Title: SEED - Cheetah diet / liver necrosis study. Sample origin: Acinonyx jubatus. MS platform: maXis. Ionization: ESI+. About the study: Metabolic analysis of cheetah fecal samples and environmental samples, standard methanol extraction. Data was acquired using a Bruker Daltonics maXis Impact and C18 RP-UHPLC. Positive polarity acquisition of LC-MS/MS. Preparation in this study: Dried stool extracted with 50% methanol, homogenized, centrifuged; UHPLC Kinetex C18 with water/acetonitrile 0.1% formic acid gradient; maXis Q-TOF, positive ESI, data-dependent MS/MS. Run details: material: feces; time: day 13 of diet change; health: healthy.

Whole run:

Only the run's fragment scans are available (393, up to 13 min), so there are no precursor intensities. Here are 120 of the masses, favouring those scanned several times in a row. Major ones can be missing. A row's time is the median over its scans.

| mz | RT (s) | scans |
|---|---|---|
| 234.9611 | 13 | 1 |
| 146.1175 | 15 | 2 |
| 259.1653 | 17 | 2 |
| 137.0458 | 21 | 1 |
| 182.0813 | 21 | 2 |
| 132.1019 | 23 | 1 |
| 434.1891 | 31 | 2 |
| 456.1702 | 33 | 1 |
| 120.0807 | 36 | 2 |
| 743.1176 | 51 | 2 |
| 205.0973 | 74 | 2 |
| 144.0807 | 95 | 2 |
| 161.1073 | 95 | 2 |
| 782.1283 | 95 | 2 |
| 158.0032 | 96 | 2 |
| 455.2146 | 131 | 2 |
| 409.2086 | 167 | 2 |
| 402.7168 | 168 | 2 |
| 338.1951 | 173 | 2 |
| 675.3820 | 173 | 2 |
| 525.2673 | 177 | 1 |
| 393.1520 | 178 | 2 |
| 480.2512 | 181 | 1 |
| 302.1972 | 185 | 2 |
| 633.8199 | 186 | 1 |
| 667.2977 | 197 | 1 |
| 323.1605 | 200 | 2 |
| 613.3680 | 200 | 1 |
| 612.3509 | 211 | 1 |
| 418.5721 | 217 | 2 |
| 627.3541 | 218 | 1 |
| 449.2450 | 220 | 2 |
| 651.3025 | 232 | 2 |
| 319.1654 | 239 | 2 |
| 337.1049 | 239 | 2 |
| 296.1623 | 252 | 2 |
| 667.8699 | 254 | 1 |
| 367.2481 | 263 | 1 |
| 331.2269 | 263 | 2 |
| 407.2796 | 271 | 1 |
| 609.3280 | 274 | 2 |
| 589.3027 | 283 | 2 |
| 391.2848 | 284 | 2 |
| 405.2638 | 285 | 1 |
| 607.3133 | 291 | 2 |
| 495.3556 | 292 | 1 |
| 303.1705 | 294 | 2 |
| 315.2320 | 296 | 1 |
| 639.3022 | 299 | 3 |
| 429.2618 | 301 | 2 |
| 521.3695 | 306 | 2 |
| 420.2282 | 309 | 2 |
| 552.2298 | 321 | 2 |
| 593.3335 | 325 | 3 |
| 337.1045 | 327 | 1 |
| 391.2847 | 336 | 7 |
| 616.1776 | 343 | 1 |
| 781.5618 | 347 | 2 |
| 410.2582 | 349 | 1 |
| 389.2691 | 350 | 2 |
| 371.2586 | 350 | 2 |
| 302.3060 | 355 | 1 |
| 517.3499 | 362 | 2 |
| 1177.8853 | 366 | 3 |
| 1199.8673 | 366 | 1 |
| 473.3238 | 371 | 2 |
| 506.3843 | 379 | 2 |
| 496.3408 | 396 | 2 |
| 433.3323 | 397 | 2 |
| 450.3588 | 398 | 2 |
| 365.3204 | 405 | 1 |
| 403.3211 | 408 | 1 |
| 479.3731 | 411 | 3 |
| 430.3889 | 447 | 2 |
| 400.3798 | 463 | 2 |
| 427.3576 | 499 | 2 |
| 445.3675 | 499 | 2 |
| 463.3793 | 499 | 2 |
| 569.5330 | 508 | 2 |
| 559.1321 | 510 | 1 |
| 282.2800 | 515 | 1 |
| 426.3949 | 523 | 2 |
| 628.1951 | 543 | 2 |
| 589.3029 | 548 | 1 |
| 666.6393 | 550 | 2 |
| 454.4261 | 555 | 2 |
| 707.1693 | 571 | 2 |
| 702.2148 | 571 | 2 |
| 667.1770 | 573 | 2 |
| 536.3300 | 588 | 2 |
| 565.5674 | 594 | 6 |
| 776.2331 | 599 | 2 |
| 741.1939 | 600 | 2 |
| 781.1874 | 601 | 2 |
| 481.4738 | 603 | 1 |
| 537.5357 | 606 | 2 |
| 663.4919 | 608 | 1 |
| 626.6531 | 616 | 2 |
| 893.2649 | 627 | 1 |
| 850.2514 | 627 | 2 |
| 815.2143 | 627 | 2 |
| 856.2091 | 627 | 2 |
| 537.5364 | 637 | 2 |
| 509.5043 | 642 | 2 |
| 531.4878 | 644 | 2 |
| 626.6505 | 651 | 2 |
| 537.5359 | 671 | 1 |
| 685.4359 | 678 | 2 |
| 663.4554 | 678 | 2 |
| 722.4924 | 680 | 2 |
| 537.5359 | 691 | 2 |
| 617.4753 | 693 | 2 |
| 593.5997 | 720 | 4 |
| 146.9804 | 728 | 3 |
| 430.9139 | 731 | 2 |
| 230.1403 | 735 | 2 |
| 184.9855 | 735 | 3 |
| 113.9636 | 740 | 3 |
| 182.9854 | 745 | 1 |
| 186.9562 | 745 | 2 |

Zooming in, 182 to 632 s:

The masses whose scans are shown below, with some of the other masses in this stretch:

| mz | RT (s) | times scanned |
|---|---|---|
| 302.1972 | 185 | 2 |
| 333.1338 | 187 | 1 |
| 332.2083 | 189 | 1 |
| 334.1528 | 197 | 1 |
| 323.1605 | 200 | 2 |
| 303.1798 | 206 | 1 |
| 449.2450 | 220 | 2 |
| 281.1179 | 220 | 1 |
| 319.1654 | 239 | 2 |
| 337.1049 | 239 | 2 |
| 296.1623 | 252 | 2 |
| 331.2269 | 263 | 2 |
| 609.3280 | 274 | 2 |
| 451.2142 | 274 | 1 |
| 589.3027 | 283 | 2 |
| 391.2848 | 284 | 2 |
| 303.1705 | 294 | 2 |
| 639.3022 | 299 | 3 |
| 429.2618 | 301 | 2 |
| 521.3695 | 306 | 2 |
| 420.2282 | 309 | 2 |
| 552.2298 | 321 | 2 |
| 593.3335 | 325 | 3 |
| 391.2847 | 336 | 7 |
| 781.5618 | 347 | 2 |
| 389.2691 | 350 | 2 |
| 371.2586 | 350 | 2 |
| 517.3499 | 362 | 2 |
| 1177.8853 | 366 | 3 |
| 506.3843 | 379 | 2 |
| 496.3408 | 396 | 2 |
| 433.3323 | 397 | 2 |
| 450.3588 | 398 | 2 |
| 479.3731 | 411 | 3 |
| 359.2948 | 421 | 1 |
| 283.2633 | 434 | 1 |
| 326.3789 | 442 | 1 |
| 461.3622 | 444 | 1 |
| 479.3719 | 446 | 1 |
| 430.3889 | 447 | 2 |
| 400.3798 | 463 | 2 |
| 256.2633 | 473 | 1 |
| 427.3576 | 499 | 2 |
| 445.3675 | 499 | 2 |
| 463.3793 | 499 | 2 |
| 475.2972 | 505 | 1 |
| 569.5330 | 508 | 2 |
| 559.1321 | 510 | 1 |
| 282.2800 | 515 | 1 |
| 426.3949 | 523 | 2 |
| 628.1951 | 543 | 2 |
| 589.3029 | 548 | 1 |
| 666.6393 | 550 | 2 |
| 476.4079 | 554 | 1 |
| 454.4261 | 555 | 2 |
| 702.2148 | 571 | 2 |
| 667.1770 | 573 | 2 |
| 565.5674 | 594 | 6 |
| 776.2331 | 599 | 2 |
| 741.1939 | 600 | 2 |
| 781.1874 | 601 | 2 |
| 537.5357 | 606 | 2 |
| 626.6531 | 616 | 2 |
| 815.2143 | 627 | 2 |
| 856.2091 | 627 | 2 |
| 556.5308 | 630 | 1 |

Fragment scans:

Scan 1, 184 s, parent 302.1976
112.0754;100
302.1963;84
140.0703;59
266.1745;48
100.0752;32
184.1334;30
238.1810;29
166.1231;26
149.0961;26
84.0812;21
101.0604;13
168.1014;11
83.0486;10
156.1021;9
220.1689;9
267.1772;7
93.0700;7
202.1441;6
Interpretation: Likely formula C15H27NO5 ([M+H]+, ion C15H28NO5+). Confidence 0.80.
Peak assignments: 83.0486 C5H7O+; 84.0812 C5H10N+; 93.0700 C7H9+; 100.0752 C5H10NO+; 101.0604 C5H9O2+; 112.0754 C6H10NO+; 140.0703 C7H10NO2+; 149.0961 C10H13O+; 156.1021 C8H14NO2+; 166.1231 C10H16NO+; 168.1014 C9H14NO2+; 184.1334 C10H18NO2+; 202.1441 C10H20NO3+; 220.1689 C14H22NO+; 238.1810 C14H24NO2+ loss of CH2O2 + H2O; 266.1745 C15H24NO3+ loss of 2 H2O; 302.1963 C15H28NO5+ precursor

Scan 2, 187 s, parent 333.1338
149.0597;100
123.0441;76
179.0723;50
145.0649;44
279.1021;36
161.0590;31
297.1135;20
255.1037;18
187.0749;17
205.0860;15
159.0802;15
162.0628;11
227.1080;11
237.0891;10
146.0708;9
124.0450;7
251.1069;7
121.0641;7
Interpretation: Ion formula probably C18H21O6+. Confidence 0.85.
Peak assignments: 121.0641 C8H9O+; 123.0441 C7H7O2+; 145.0649 C10H9O+; 149.0597 C9H9O2+; 159.0802 C11H11O+; 161.0590 C10H9O2+; 187.0749 C12H11O2+; 205.0860 C12H13O3+; 251.1069 C17H15O2+; 279.1021 C18H15O3+ loss of 3 H2O

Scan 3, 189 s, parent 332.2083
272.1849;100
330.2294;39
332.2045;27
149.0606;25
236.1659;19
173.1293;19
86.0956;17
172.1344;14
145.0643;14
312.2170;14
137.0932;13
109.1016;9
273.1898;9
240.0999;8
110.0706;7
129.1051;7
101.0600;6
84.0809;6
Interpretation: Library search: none. Formula: undetermined. By mass alone: 109.1016 C8H13+, 101.0600 C5H9O2+, 84.0809 C5H10N+.

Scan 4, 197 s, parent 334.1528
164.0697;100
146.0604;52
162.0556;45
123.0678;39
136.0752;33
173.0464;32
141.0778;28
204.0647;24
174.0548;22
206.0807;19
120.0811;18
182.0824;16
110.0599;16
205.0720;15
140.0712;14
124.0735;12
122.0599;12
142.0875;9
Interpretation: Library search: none. Formula: undetermined. By mass alone: 140.0712 C7H10NO2+, 122.0599 C7H8NO+, 120.0811 C8H10N+, 110.0599 C6H8NO+. Commonly read as 120.0811 (phenylalanine immonium), though other structures fit.

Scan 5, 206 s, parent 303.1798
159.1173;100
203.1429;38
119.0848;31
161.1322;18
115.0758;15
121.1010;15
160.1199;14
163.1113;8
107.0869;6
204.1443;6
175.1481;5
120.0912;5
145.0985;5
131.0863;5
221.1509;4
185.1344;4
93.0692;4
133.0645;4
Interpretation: Likely formula C15H26O6 ([M+H]+, ion C15H27O6+). Confidence 0.70.
Peak assignments: 93.0692 C7H9+; 115.0758 C6H11O2+; 119.0848 C9H11+; 121.1010 C9H13+; 131.0863 C10H11+; 133.0645 C9H9O+; 159.1173 C12H15+; 161.1322 C12H17+; 163.1113 C11H15O+; 175.1481 C13H19+; 203.1429 C14H19O+

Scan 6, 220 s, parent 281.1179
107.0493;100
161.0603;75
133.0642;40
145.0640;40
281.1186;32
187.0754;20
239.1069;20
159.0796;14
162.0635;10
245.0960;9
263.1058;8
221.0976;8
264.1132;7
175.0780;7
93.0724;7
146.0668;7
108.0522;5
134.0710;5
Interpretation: The ion is C18H17O3+. Confidence 1.00.
Candidates, with the chance of each: Enterolactone, O=C1OCC(Cc2cccc(O)c2)C1Cc1cccc(O)c1 as [M+H-H2O]+ (0.24); O=CC(=Cc1ccc(O)cc1)CC=Cc1ccc(O)cc1 as [M+H]+ (0.09); not listed (0.67)
Peak assignments: 107.0493 C7H7O+; 133.0642 C9H9O+; 145.0640 C10H9O+; 159.0796 C11H11O+; 161.0603 C10H9O2+; 187.0754 C12H11O2+ loss of C6H6O; 239.1069 C16H15O2+ loss of C2H2O; 245.0960 C18H13O+ loss of 2 H2O; 263.1058 C18H15O2+ loss of H2O; 281.1186 C18H17O3+ precursor

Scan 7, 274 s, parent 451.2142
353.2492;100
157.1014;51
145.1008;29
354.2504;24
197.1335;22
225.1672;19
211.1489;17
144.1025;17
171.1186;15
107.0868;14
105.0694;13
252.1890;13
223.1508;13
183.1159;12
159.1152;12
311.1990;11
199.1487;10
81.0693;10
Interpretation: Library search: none. Formula: undetermined. By mass alone: 157.1014 C12H13+, 145.1008 C11H13+, 144.1025 C7H14NO2+, 105.0694 C8H9+.

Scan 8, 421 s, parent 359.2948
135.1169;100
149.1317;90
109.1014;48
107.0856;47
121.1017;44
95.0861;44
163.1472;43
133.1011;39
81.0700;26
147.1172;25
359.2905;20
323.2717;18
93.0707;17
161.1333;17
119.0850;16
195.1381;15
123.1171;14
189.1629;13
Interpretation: [M+H-H2O]+ of C24H40O3; best candidate, uncertain: Lithocholic acid, CC(CCC(=O)O)C1CCC2C3CCC4CC(O)CCC4(C)C3CCC12C. Confidence 0.59. Likely class: Steroids and steroid derivatives.
Candidates for C24H40O3 [M+H-H2O]+, with the chance of each: Lithocholic acid, CC(CCC(=O)O)C1CCC2C3CCC4CC(O)CCC4(C)C3CCC12C (0.59); CC(CCC(=O)O)C1CCC2C3CCC4CCCC(O)C4(C)C3CCC12C (0.04); 7alpha-Hydroxy-5beta-cholan-24-oic Acid, CC(CCC(=O)O)C1CCC2C3C(O)CC4CCCCC4(C)C3CCC12C (0.03); not listed (0.34)
Peak assignments: 81.0700 C6H9+; 93.0707 C7H9+; 95.0861 C7H11+; 107.0856 C8H11+; 109.1014 C8H13+; 119.0850 C9H11+; 121.1017 C9H13+; 123.1171 C9H15+; 133.1011 C10H13+; 135.1169 C10H15+; 147.1172 C11H15+; 149.1317 C11H17+; 161.1333 C12H17+; 163.1472 C12H19+; 189.1629 C14H21+; 195.1381 C12H19O2+; 359.2905 C24H39O2+ precursor

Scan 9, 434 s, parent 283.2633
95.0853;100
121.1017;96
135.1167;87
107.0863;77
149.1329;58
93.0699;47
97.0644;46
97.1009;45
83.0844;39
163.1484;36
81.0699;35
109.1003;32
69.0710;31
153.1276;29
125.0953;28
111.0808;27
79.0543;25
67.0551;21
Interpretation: Likely formula C18H34O2 ([M+H]+, ion C18H35O2+). Confidence 0.86. Likely class: Fatty Acyls.
Peak assignments: 67.0551 C5H7+; 79.0543 C6H7+; 81.0699 C6H9+; 93.0699 C7H9+; 95.0853 C7H11+; 97.0644 C6H9O+; 97.1009 C7H13+; 107.0863 C8H11+; 109.1003 C8H13+; 111.0808 C7H11O+; 121.1017 C9H13+; 125.0953 C8H13O+; 135.1167 C10H15+; 149.1329 C11H17+; 153.1276 C10H17O+

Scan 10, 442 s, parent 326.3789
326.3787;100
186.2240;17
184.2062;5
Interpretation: The ion is C22H48N+. This scan alone may not settle the call.

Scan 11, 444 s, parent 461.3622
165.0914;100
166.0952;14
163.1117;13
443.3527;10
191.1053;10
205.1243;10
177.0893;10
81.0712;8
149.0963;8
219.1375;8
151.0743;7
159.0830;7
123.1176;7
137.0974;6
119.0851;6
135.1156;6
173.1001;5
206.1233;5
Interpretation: Likely formula C29H48O4 ([M+H]+, ion C29H49O4+). Confidence 0.83. Likely class: Prenol lipids.
Peak assignments: 119.0851 C9H11+; 123.1176 C9H15+; 149.0963 C10H13O+; 163.1117 C11H15O+; 165.0914 C10H13O2+; 219.1375 C14H19O2+; 443.3527 C29H47O3+ loss of H2O

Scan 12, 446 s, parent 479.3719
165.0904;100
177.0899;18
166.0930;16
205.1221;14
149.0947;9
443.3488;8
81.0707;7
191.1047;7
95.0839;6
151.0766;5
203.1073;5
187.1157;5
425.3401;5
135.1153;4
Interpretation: Likely formula C29H50O5 ([M+H]+, ion C29H51O5+). Confidence 0.90. Likely class: Prenol lipids. This scan alone may not settle the call.
Candidates for C29H50O5 [M+H]+, with the chance of each: Cc1c(C)c2c(c(C)c1O)CCC(C)(CCCC(C)CCCC(C)(O)CCC(O)C(C)(C)O)O2 (0.24); Cc1c(C)c2c(c(C)c1O)CCC(C)(CCCC(CO)CCCC(CO)CCCC(C)CO)O2 (0.08); CCC(O)C(O)CCC(C)(O)CCCC(C)CCCC1(C)CCc2c(C)c(O)c(C)c(C)c2O1 (0.06); not listed (0.62)
Peak assignments: 81.0707 C6H9+; 165.0904 C10H13O2+; 203.1073 C13H15O2+; 205.1221 C13H17O2+; 425.3401 C29H45O2+ loss of 3 H2O

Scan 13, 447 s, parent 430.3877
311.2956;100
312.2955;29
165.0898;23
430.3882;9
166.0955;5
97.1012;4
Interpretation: Ion formula probably C25H52NO4+. This scan alone may not settle the call. Confidence 0.82.
Peak assignments: 97.1012 C7H13+; 311.2956 C20H39O2+; 430.3882 C25H52NO4+ precursor

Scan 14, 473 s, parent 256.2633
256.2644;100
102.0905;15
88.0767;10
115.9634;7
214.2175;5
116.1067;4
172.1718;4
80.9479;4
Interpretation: Likely formula C16H33NO ([M+H]+, ion C16H34NO+). This scan alone may not settle the call. Confidence 0.83.
Candidates for C16H33NO [M+H]+, with the chance of each: 6-methyl-N-octylheptanamide, CCCCCCCCNC(=O)CCCCC(C)C (0.30); N-(6-methylheptyl)octanamide, CCCCCCCC(=O)NCCCCCC(C)C (0.20); N-(9-methyldecyl)pentanamide, CCCCC(=O)NCCCCCCCCC(C)C (0.11); N-octyloctanamide, CCCCCCCCNC(=O)CCCCCCC (0.07); Palmitamide, CCCCCCCCCCCCCCCC(N)=O (0.05); not listed (0.27)
Peak assignments: 88.0767 C4H10NO+; 102.0905 C5H12NO+; 116.1067 C6H14NO+; 214.2175 C13H28NO+ loss of C3H6; 256.2644 C16H34NO+ precursor

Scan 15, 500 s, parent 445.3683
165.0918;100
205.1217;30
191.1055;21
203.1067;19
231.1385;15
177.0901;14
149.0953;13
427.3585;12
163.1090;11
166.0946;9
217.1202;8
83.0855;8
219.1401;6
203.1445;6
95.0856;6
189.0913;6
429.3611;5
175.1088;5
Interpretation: The ion is C29H49O3+. Confidence 0.98. Likely class: Prenol lipids. This scan alone may not settle the call.
Candidates for C29H48O3 [M+H]+, with the chance of each: Cc1c(C)c2c(c(C)c1O)CC(=O)C(C)(CCCC(C)CCCC(C)CCCC(C)C)O2 (0.08); Cc1c(C)c2c(c(C)c1O)CCC(C)(CCCC(C)CCCC(C)CCCC1(C)CO1)O2 (in silico) (0.06); Cc1c(C)c2c(c(C)c1O)CCC(C)(CCCC(C)CCCC(C)CCC1OC1(C)C)O2 (in silico) (0.03); not listed (0.83)
Peak assignments: 83.0855 C6H11+; 95.0856 C7H11+; 149.0953 C10H13O+; 165.0918 C10H13O2+; 177.0901 C11H13O2+; 189.0913 C12H13O2+; 203.1067 C13H15O2+; 205.1217 C13H17O2+; 231.1385 C15H19O2+; 427.3585 C29H47O2+ loss of H2O

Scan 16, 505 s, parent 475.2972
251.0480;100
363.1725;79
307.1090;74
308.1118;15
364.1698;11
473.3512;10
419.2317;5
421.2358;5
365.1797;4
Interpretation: Likely formula C28H43O4P ([M+H]+, ion C28H44O4P+). Confidence 0.89.
Peak assignments: 307.1090 C16H20O4P+; 363.1725 C20H28O4P+

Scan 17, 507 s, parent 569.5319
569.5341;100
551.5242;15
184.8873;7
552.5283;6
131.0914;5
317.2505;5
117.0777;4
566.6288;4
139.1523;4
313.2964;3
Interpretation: Likely inorganic or metal-containing ion. Confidence 0.80.

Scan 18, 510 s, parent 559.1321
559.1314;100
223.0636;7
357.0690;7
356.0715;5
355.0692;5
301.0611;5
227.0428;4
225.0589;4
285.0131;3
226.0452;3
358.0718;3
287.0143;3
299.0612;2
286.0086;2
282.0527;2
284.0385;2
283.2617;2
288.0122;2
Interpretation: Likely siloxane background ion. This scan alone may not settle the call. Confidence 0.93.

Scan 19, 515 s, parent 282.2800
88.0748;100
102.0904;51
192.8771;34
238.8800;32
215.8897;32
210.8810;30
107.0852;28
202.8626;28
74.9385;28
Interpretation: Ion formula probably C18H36NO+. This scan alone may not settle the call. Much of the strong signal is not assigned to this ion.

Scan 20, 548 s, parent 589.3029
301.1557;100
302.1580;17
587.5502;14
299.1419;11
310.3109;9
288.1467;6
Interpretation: Likely formula C33H40N4O6 ([M+H]+, ion C33H41N4O6+). Confidence 0.76. Likely class: Tetrapyrroles and derivatives.
Candidates for C33H40N4O6 [M+H]+, with the chance of each: CCC1=C(C)C(=Cc2[nH]c(Cc3[nH]c(C=C4NC(=O)C(CC)=C4C)c(C)c3CCC(=O)O)c(CCC(=O)O)c2C)NC1=O (0.25); CCC1=C(C)C(=Cc2[nH]c(Cc3[nH]c(C=C4NC(=O)C(C)=C4CC)c(C)c3CCC(=O)O)c(CCC(=O)O)c2C)NC1=O (0.20); CCC1=C(C)C(=O)N=C1Cc1[nH]c(Cc2[nH]c(CC3=NC(=O)C(C)=C3CC)c(C)c2CCC(=O)O)c(CCC(=O)O)c1C (0.06); CCC1=C(C)C(=O)NC1=Cc1[nH]c(Cc2[nH]c(CC3=NC(=O)C(C)=C3CC)c(CCC(=O)O)c2C)c(C)c1CCC(=O)O (0.04); not listed (0.45)
Peak assignments: 299.1419 C20H17N3+•; 301.1557 C17H21N2O3+

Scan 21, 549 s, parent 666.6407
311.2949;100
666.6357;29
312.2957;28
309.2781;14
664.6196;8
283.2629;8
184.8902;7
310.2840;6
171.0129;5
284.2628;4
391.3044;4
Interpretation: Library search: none. Tentative formulas, best first: C42H84NO4+ 0.72. Assuming C42H84NO4+: peaks explained: 311.2949 C20H39O2+, 309.2781 C20H37O2+, 283.2629 C18H35O2+.

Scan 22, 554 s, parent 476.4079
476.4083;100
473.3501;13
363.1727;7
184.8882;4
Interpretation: The ion is C28H55NNaO3+. Another ion of the same compound would help confirm this.

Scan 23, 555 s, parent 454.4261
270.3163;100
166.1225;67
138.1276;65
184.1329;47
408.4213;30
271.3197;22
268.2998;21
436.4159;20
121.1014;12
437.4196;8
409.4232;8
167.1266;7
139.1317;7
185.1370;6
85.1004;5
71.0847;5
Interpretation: [M+H]+ of C28H55NO3; a weak lead is 10-(octadecylamino)-10-oxodecanoic acid, CCCCCCCCCCCCCCCCCCNC(=O)CCCCCCCCC(=O)O or something close to it. Confidence 0.69. Likely class: Fatty Acyls.
Peak assignments: 71.0847 C5H11+; 85.1004 C6H13+; 121.1014 C9H13+; 138.1276 C9H16N+; 166.1225 C10H16NO+; 184.1329 C10H18NO2+; 268.2998 C18H38N+; 270.3163 C18H40N+; 408.4213 C27H54NO+ loss of CH2O2; 436.4159 C28H54NO2+ loss of H2O

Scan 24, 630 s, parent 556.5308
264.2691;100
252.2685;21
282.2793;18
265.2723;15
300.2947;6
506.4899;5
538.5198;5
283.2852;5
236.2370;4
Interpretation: A weak lead: Cer 34:0;O3, C34H69NO4, [M+H]+. The call may need more than this one scan. Confidence 0.58.
Peak assignments: 236.2370 C16H30N+; 252.2685 C17H34N+; 264.2691 C18H34N+; 282.2793 C18H36NO+; 538.5198 C34H68NO3+ loss of H2O

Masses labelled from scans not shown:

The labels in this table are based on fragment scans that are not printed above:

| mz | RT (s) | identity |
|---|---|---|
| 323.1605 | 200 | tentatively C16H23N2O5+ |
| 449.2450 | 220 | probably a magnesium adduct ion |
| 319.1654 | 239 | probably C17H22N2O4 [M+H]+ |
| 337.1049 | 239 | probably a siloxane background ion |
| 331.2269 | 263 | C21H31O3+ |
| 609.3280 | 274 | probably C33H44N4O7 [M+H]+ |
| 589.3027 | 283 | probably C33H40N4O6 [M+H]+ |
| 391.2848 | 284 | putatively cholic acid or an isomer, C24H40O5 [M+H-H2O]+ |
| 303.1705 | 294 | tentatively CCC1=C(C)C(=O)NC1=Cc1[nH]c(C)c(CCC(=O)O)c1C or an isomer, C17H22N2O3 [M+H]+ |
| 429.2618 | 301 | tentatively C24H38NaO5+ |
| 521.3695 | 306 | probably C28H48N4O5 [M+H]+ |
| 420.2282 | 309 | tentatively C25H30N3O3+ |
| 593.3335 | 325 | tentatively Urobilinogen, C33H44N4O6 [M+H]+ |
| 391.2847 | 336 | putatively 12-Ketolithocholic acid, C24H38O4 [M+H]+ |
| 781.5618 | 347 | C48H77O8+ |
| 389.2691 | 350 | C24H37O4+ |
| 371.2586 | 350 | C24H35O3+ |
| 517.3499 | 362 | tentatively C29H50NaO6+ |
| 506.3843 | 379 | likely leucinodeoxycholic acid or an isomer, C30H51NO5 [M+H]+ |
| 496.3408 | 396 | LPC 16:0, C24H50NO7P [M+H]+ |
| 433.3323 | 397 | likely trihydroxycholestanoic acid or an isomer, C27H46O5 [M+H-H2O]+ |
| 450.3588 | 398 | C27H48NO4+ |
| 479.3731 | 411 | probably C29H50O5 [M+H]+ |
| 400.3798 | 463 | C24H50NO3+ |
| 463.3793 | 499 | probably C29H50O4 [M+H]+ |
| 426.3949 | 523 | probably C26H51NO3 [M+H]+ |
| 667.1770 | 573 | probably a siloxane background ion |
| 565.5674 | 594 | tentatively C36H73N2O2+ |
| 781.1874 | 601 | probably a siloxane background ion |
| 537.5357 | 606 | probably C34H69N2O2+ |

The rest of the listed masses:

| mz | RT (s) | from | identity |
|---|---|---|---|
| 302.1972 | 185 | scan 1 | probably C15H27NO5 [M+H]+ |
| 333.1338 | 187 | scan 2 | tentatively C18H21O6+ |
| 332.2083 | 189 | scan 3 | no label |
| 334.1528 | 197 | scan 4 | no label |
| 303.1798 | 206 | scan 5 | probably C15H26O6 [M+H]+ |
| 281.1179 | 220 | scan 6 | C18H17O3+ |
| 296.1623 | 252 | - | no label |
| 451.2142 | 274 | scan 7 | no label |
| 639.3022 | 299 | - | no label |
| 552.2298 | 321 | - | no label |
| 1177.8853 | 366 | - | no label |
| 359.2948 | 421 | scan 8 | tentatively Lithocholic acid, C24H40O3 [M+H-H2O]+ |
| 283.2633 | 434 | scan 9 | probably C18H34O2 [M+H]+ |
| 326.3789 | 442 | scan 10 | probably C22H48N+ |
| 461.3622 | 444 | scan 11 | probably C29H48O4 [M+H]+ |
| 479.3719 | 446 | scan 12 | probably C29H50O5 [M+H]+ |
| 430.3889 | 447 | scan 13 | tentatively C25H52NO4+ |
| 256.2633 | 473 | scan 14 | probably C16H33NO [M+H]+ |
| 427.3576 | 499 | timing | probably [M+H-2H2O]+ of the molecule that gives 463.3793 (C29H50O4) |
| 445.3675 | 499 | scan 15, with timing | probably [M+H-H2O]+ of the molecule that gives 463.3793 (C29H50O4) |
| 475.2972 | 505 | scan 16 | probably C28H43O4P [M+H]+ |
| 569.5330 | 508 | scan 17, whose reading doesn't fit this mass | no label |
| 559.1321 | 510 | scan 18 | probably a siloxane background ion |
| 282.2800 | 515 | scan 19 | tentatively C18H36NO+ (the spectrum may be mixed) |
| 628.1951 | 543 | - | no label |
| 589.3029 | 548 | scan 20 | probably C33H40N4O6 [M+H]+ |
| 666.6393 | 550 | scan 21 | no label |
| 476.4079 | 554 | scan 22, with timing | probably [M+Na]+ of the molecule that gives 454.4261 (tentatively 10-(octadecylamino)-10-oxodecanoic acid or an isomer), usually a lab contaminant |
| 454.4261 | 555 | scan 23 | tentatively 10-(octadecylamino)-10-oxodecanoic acid or an isomer, C28H55NO3 [M+H]+, usually a lab contaminant |
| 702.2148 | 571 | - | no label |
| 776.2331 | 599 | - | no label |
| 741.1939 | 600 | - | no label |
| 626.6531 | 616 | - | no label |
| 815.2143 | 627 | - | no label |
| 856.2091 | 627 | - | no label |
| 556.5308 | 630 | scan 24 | tentatively Cer 34:0;O3, C34H69NO4 [M+H]+ |

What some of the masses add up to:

- At 499 s, 3 masses probably come from one molecule, C29H50O4: 463.3793 [M+H]+, 445.3675 [M+H-H2O]+ and 427.3576 [M+H-2H2O]+.
- At 555 s, 2 masses probably come from one molecule, tentatively 10-(octadecylamino)-10-oxodecanoic acid or an isomer (C28H55NO3), usually a lab contaminant: 454.4261 [M+H]+ and 476.4079 [M+Na]+.